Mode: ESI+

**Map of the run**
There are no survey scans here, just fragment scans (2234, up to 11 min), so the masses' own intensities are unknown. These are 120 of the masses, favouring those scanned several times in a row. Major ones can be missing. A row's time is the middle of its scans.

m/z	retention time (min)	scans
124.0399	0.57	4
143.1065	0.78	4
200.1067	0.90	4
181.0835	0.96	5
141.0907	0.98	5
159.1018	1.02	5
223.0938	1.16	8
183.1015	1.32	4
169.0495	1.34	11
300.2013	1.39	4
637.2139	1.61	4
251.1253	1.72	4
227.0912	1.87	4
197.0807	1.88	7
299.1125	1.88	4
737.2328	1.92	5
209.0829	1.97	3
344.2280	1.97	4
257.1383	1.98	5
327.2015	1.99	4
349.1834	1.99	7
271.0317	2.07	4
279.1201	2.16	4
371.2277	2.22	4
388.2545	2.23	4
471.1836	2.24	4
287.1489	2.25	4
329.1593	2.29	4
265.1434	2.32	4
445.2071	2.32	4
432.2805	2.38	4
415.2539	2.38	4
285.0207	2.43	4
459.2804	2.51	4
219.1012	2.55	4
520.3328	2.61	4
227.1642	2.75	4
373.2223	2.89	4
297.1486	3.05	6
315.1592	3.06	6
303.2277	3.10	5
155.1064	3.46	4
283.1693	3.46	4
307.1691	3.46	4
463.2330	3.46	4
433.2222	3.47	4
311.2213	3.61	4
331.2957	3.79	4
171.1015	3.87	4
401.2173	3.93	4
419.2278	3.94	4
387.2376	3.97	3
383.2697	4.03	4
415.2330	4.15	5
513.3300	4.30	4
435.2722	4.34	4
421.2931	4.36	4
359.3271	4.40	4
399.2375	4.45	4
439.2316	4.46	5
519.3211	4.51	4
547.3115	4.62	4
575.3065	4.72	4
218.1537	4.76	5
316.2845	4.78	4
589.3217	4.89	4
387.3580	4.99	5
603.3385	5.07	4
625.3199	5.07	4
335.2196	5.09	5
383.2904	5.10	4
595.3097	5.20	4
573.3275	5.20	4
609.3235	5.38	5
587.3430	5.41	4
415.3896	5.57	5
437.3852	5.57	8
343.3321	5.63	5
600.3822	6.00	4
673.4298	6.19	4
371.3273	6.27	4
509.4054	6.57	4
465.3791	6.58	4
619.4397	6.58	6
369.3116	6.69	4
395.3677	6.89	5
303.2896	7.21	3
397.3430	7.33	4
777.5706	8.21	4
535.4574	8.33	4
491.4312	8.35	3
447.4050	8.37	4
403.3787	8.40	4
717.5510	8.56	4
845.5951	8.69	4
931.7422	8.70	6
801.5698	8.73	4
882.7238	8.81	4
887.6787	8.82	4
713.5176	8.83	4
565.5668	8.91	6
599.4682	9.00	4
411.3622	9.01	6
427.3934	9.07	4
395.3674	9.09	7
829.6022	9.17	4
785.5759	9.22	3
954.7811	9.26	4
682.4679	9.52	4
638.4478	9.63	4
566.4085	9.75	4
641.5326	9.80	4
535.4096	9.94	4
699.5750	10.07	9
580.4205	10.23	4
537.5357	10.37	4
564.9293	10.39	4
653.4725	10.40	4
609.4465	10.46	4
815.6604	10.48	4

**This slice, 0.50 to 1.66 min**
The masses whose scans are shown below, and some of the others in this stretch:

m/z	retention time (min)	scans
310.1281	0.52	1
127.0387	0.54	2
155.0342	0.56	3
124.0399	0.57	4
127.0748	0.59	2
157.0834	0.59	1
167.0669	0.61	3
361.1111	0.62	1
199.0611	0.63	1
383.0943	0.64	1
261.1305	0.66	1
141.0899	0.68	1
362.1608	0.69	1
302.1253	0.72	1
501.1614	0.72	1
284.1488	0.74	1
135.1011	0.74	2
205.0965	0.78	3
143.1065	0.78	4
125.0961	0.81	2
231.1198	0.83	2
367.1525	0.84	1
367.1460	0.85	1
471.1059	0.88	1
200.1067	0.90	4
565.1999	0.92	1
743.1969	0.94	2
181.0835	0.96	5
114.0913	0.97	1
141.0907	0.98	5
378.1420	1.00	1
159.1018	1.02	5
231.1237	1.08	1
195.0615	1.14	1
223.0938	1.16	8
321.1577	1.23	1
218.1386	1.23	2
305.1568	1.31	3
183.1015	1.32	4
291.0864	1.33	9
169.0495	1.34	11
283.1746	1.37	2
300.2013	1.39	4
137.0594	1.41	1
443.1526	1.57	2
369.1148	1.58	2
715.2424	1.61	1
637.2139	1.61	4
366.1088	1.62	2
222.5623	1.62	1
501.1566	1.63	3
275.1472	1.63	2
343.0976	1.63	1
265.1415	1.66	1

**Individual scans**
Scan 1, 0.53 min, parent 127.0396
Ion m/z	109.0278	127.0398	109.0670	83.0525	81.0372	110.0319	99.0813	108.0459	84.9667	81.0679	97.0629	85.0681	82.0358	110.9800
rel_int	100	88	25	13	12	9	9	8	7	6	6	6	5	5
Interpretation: Best ion formula, uncertain: C6H7O3+. May be an in-source fragment.
Peaks: 127.0398 = C6H7O3+ (precursor); 109.0278 = C6H5O2+

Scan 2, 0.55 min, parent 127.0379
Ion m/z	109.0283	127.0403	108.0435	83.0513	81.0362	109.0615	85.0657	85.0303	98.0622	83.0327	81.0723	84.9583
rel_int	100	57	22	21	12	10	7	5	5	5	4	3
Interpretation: Precursor loses H2O to 109.0283. By mass alone: 109.0283 C6H5O2+.

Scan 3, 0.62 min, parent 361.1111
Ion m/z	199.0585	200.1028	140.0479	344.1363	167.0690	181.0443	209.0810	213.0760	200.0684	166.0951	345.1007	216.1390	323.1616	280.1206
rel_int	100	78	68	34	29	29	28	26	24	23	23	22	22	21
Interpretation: Precursor loses C6H10O5 to 199.0585.

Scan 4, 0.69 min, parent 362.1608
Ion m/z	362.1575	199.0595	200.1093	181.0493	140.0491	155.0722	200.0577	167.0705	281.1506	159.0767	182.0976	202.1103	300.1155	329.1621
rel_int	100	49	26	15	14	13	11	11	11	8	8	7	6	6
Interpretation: Precursor loses C6H12O6 to 182.0976. By mass alone: 167.0705 C9H11O3+, 159.0767 C6H11N2O3+.

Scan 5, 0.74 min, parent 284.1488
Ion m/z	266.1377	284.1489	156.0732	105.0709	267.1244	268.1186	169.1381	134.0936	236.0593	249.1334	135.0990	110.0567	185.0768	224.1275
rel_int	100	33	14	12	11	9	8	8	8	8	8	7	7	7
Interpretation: Best ion formula, uncertain: C14H22NO5+.
Peaks: 284.1489 = C14H22NO5+ (precursor); 268.1186 = C13H18NO5+; 266.1377 = C14H20NO4+; 224.1275 = C12H18NO3+

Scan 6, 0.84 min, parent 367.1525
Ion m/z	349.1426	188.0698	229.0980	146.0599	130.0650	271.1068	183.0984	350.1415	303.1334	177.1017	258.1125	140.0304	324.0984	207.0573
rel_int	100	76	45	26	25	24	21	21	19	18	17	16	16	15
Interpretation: Precursor loses H2O to 349.1426. By mass alone: 130.0650 C9H8N+. Possible markers: 130.0650 (indole methylene).

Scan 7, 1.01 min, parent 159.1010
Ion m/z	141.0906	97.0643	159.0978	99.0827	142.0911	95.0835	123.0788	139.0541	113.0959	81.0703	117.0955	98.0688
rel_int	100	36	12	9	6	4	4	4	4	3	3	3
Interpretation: Likely formula C8H14O3 ([M+H]+, ion C8H15O3+).
Structure candidates for C8H14O3 [M+H]+, most likely first: 7-keto-n-caprylic acid, CC(=O)CCCCCC(=O)O, p=10%; something else, p=90%
Peaks: 141.0906 = C8H13O2+; 97.0643 = C6H9O+

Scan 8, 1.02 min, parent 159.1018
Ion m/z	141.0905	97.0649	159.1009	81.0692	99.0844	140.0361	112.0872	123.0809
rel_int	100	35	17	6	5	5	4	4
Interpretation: Likely formula C8H14O3 ([M+H]+, ion C8H15O3+).
Structure candidates for C8H14O3 [M+H]+, most likely first: 7-keto-n-caprylic acid, CC(=O)CCCCCC(=O)O, p=10%; something else, p=90%
Peaks: 159.1009 = C8H15O3+ (precursor); 141.0905 = C8H13O2+; 97.0649 = C6H9O+; 81.0692 = C6H9+

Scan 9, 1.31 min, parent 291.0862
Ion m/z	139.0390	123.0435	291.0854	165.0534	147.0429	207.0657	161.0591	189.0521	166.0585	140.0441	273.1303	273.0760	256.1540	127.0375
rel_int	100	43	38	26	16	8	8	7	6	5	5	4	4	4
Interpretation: Tentatively epicatechin, Oc1cc(O)c2c(c1)OC(c1ccc(O)c(O)c1)C(O)C2 or a related isomer (C15H14O6, [M+H]+). A better scan would help confirm this.
Structure candidates for C15H14O6 [M+H]+, most likely first: epicatechin, Oc1cc(O)c2c(c1)OC(c1ccc(O)c(O)c1)C(O)C2, p=32%; O=C1C=CC(C2Oc3cc(O)cc(O)c3CC2O)CC1=O, p=8%; Oc1cc(O)c2c(c1)OC(c1cc(O)c(O)c(O)c1)CC2, p=4%; something else, p=56%
Peaks: 291.0854 = C15H15O6+ (precursor); 207.0657 = C11H11O4+; 161.0591 = C10H9O2+; 147.0429 = C9H7O2+; 139.0390 = C7H7O3+; 123.0435 = C7H7O2+

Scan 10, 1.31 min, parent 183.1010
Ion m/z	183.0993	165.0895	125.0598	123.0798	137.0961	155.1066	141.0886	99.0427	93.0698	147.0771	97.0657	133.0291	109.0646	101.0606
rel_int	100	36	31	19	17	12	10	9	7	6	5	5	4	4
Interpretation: Precursor loses H2O to 165.0895, CO to 155.1066, CH2O2 to 137.0961, C2H4O2 to 123.0798. By mass alone: 155.1066 C9H15O2+, 137.0961 C9H13O+, 125.0598 C7H9O2+, 109.0646 C7H9O+, 93.0698 C7H9+.

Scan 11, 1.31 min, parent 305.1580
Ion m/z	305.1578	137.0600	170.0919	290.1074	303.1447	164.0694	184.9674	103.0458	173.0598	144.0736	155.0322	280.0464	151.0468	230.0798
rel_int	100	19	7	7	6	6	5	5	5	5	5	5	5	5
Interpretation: Best ion formula, uncertain: C12H26NaO7+. This ion alone may not settle the call.

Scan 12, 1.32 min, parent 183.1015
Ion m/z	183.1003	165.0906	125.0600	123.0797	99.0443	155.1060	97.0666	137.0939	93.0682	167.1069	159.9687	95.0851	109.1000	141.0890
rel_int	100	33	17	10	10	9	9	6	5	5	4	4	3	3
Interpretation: The ion is C10H15O3+.
Peaks: 183.1003 = C10H15O3+ (precursor); 165.0906 = C10H13O2+; 155.1060 = C9H15O2+; 125.0600 = C7H9O2+; 123.0797 = C8H11O+; 99.0443 = C5H7O2+; 95.0851 = C7H11+

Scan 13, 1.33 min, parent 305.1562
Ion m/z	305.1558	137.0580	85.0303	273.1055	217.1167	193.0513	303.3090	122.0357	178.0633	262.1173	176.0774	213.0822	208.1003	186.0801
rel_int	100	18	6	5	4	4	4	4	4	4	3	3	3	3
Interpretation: Best ion formula, uncertain: C12H26NaO7+. This ion alone may not settle the call.

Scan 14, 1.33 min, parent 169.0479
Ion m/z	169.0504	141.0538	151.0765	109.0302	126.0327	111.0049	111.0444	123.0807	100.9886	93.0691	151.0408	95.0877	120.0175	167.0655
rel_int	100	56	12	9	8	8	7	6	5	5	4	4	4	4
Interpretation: Precursor loses CO to 141.0538. By mass alone: 111.0444 C6H7O2+, 93.0691 C7H9+.

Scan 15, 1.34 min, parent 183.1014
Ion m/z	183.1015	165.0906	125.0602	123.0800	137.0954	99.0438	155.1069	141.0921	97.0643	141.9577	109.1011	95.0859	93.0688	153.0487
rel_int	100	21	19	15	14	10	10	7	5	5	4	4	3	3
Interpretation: The ion is C10H15O3+.
Peaks: 183.1015 = C10H15O3+ (precursor); 165.0906 = C10H13O2+; 155.1069 = C9H15O2+; 137.0954 = C9H13O+; 125.0602 = C7H9O2+; 123.0800 = C8H11O+; 109.1011 = C8H13+; 99.0438 = C5H7O2+; 97.0643 = C6H9O+; 95.0859 = C7H11+; 93.0688 = C7H9+

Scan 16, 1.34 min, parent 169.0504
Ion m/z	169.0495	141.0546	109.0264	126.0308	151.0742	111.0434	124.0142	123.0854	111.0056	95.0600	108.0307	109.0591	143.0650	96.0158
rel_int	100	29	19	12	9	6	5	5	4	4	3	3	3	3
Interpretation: The ion is C8H9O4+. A better scan would help confirm this.

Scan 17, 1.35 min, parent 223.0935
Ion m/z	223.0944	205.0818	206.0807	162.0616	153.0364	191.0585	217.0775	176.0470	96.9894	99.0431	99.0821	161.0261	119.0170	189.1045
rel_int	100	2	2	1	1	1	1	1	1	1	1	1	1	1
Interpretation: Best ion formula, uncertain: C10H16NaO4+. A better scan would help confirm this.

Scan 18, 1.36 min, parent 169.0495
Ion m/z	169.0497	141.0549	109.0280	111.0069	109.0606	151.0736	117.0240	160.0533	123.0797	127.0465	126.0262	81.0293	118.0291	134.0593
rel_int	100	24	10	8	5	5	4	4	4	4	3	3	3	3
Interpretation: Likely formula C8H8O4 ([M+H]+, ion C8H9O4+).
Structure candidates for C8H8O4 [M+H]+, most likely first: 2,6-Dimethoxyquinone, COC1=CC(=O)C=C(OC)C1=O, p=19%; 3-hydroxy-4-methoxy-6-oxocyclohexa-2,4-diene-1-carbaldehyde, COC1=CC(=O)C(C=O)C=C1O, p=9%; something else, p=72%
Peaks: 169.0497 = C8H9O4+ (precursor); 141.0549 = C7H9O3+; 111.0069 = C5H3O3+; 109.0280 = C6H5O2+

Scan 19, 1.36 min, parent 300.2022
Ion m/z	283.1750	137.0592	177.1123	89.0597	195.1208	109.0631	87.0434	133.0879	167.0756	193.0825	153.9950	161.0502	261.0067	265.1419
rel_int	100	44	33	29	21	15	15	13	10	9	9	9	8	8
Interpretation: Tentatively Hexaethylene glycol, OCCOCCOCCOCCOCCOCCO (C12H26O7, [M+NH4]+). A better scan would help confirm this.
Structure candidates for C12H26O7 [M+NH4]+, most likely first: Hexaethylene glycol, OCCOCCOCCOCCOCCOCCO, p=52%; something else, p=48%
Peaks: 283.1750 = C12H27O7+; 137.0592 = C8H9O2+; 89.0597 = C4H9O2+; 87.0434 = C4H7O2+

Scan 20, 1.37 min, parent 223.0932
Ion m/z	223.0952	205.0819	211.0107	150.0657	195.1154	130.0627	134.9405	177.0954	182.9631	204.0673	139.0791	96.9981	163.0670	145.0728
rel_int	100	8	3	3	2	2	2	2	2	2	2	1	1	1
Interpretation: The ion is C10H16NaO4+. A better scan would help confirm this.

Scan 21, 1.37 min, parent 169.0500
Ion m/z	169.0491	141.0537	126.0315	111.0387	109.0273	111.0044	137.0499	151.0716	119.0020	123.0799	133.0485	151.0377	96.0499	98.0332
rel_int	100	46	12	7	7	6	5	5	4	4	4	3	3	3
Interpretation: Likely formula C8H8O4 ([M+H]+, ion C8H9O4+).
Structure candidates for C8H8O4 [M+H]+, most likely first: 2,6-Dimethoxyquinone, COC1=CC(=O)C=C(OC)C1=O, p=14%; (3,4-dihydroxy-5-methylphenyl) formate, Cc1cc(OC=O)cc(O)c1O, p=11%; something else, p=75%
Peaks: 169.0491 = C8H9O4+ (precursor); 141.0537 = C7H9O3+; 126.0315 = C6H6O3+•; 109.0273 = C6H5O2+

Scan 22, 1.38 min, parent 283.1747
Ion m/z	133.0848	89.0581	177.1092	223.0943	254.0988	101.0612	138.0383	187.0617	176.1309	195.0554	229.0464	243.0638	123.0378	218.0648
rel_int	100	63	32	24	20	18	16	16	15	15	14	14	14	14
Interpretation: Comes out with scan 19, and together they fit one molecule, C12H26O7, as [M+NH4]+ there and [M+H]+ here. Tentatively Hexaethylene glycol, OCCOCCOCCOCCOCCOCCO (C12H26O7, [M+H]+).

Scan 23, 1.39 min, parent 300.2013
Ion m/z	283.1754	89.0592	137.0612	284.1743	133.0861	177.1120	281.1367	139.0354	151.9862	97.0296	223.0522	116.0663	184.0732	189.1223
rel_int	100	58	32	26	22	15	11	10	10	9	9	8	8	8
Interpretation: Tentatively Hexaethylene glycol, OCCOCCOCCOCCOCCOCCO (C12H26O7, [M+NH4]+).
Structure candidates for C12H26O7 [M+NH4]+, most likely first: Hexaethylene glycol, OCCOCCOCCOCCOCCOCCO, p=58%; something else, p=42%
Peaks: 283.1754 = C12H27O7+; 133.0861 = C6H13O3+; 89.0592 = C4H9O2+

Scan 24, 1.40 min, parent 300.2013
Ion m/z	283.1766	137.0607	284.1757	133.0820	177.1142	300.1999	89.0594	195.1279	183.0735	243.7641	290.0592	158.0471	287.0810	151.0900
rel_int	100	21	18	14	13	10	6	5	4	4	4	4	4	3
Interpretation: Best ion formula, uncertain: C12H30NO7+. A better scan would help confirm this.

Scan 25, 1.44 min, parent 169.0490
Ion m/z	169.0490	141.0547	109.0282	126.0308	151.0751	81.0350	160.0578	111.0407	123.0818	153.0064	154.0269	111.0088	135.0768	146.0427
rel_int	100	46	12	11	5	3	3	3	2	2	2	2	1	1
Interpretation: Likely formula C8H8O4 ([M+H]+, ion C8H9O4+). A better scan would help confirm this.
Structure candidates for C8H8O4 [M+H]+, most likely first: 2,6-Dimethoxyquinone, COC1=CC(=O)C=C(OC)C1=O, p=10%; 3-methoxy-6-methylcyclohex-5-ene-1,2,4-trione, COC1C(=O)C=C(C)C(=O)C1=O, p=10%; 3-hydroxy-4-methoxy-6-oxocyclohexa-2,4-diene-1-carbaldehyde, COC1=CC(=O)C(C=O)C=C1O, p=5%; something else, p=75%
Peaks: 169.0490 = C8H9O4+ (precursor); 141.0547 = C7H9O3+; 126.0308 = C6H6O3+•; 109.0282 = C6H5O2+

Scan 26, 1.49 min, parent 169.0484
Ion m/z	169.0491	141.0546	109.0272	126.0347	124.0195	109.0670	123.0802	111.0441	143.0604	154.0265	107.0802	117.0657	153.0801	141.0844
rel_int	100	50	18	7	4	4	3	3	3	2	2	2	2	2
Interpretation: Likely formula C8H8O4 ([M+H]+, ion C8H9O4+).
Peaks: 169.0491 = C8H9O4+ (precursor); 141.0546 = C7H9O3+; 111.0441 = C6H7O2+

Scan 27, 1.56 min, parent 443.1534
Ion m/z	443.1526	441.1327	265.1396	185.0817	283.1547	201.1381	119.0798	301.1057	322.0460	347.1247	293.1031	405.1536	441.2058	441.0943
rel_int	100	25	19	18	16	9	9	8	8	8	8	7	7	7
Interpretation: Unassigned.

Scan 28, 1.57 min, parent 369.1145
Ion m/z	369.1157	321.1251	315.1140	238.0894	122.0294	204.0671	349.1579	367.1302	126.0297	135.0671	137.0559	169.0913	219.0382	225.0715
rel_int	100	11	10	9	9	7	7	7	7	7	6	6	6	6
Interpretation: Best ion formula, uncertain: C15H22NaO9+. A better scan would help confirm this.

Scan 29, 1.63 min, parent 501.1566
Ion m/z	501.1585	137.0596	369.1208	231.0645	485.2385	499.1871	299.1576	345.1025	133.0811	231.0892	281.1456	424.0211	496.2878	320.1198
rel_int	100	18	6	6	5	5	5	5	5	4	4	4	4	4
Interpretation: Best ion formula, uncertain: C20H30NaO13+. A better scan would help confirm this.

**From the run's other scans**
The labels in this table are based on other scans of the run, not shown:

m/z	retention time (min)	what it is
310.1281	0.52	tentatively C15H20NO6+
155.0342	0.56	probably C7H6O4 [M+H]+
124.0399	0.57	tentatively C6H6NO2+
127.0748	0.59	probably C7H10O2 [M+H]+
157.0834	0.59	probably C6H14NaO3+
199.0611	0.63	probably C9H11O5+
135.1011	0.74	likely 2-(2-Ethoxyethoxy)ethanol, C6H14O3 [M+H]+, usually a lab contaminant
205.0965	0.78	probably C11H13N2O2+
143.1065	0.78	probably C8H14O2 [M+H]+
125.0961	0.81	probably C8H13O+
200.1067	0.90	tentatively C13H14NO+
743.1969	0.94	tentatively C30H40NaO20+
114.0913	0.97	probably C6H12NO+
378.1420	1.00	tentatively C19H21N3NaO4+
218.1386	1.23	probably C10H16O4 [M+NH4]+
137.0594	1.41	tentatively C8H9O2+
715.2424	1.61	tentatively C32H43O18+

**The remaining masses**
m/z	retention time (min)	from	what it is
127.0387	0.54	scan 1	tentatively C6H7O3+
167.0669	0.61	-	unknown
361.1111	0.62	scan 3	unknown
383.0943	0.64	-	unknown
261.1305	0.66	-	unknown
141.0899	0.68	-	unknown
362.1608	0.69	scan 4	unknown
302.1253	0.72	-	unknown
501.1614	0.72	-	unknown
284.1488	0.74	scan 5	tentatively C14H22NO5+
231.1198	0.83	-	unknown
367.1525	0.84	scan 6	unknown
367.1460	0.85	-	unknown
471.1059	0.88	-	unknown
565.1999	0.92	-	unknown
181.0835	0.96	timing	probably [M+Na]+ of the molecule that gives 159.1018 (C8H14O3)
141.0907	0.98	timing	probably [M+H-H2O]+ of the molecule that gives 159.1018 (C8H14O3)
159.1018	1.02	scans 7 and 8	probably C8H14O3 [M+H]+
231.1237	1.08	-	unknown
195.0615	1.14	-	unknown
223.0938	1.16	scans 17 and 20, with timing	probably [M+Na]+ of the molecule that gives 218.1386 (C10H16O4)
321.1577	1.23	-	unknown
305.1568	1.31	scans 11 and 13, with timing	probably [M+Na]+ of the molecule that gives 283.1746 (tentatively Hexaethylene glycol), usually a lab contaminant
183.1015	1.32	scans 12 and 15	C10H15O3+
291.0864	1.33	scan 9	tentatively epicatechin or an isomer, C15H14O6 [M+H]+
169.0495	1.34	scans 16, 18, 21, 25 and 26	probably C8H8O4 [M+H]+
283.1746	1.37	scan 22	tentatively Hexaethylene glycol, C12H26O7 [M+H]+, usually a lab contaminant
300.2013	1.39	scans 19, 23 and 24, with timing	probably [M+NH4]+ of the molecule that gives 283.1746 (tentatively Hexaethylene glycol), usually a lab contaminant
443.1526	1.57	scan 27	unknown
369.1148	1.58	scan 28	tentatively C15H22NaO9+
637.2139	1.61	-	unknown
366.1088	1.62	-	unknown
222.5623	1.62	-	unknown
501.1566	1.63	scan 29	tentatively C20H30NaO13+
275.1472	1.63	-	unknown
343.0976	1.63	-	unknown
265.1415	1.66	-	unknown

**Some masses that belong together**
- At 1.02 min, 3 masses probably come from one molecule, C8H14O3: 159.1018 [M+H]+, 181.0835 [M+Na]+ and 141.0907 [M+H-H2O]+.
- At 1.23 min, 2 masses probably come from one molecule, C10H16O4: 218.1386 [M+NH4]+ and 223.0938 [M+Na]+.
- At 1.37 min, 3 masses probably come from one molecule, tentatively Hexaethylene glycol (C12H26O7), usually a lab contaminant: 283.1746 [M+H]+, 305.1568 [M+Na]+ and 300.2013 [M+NH4]+.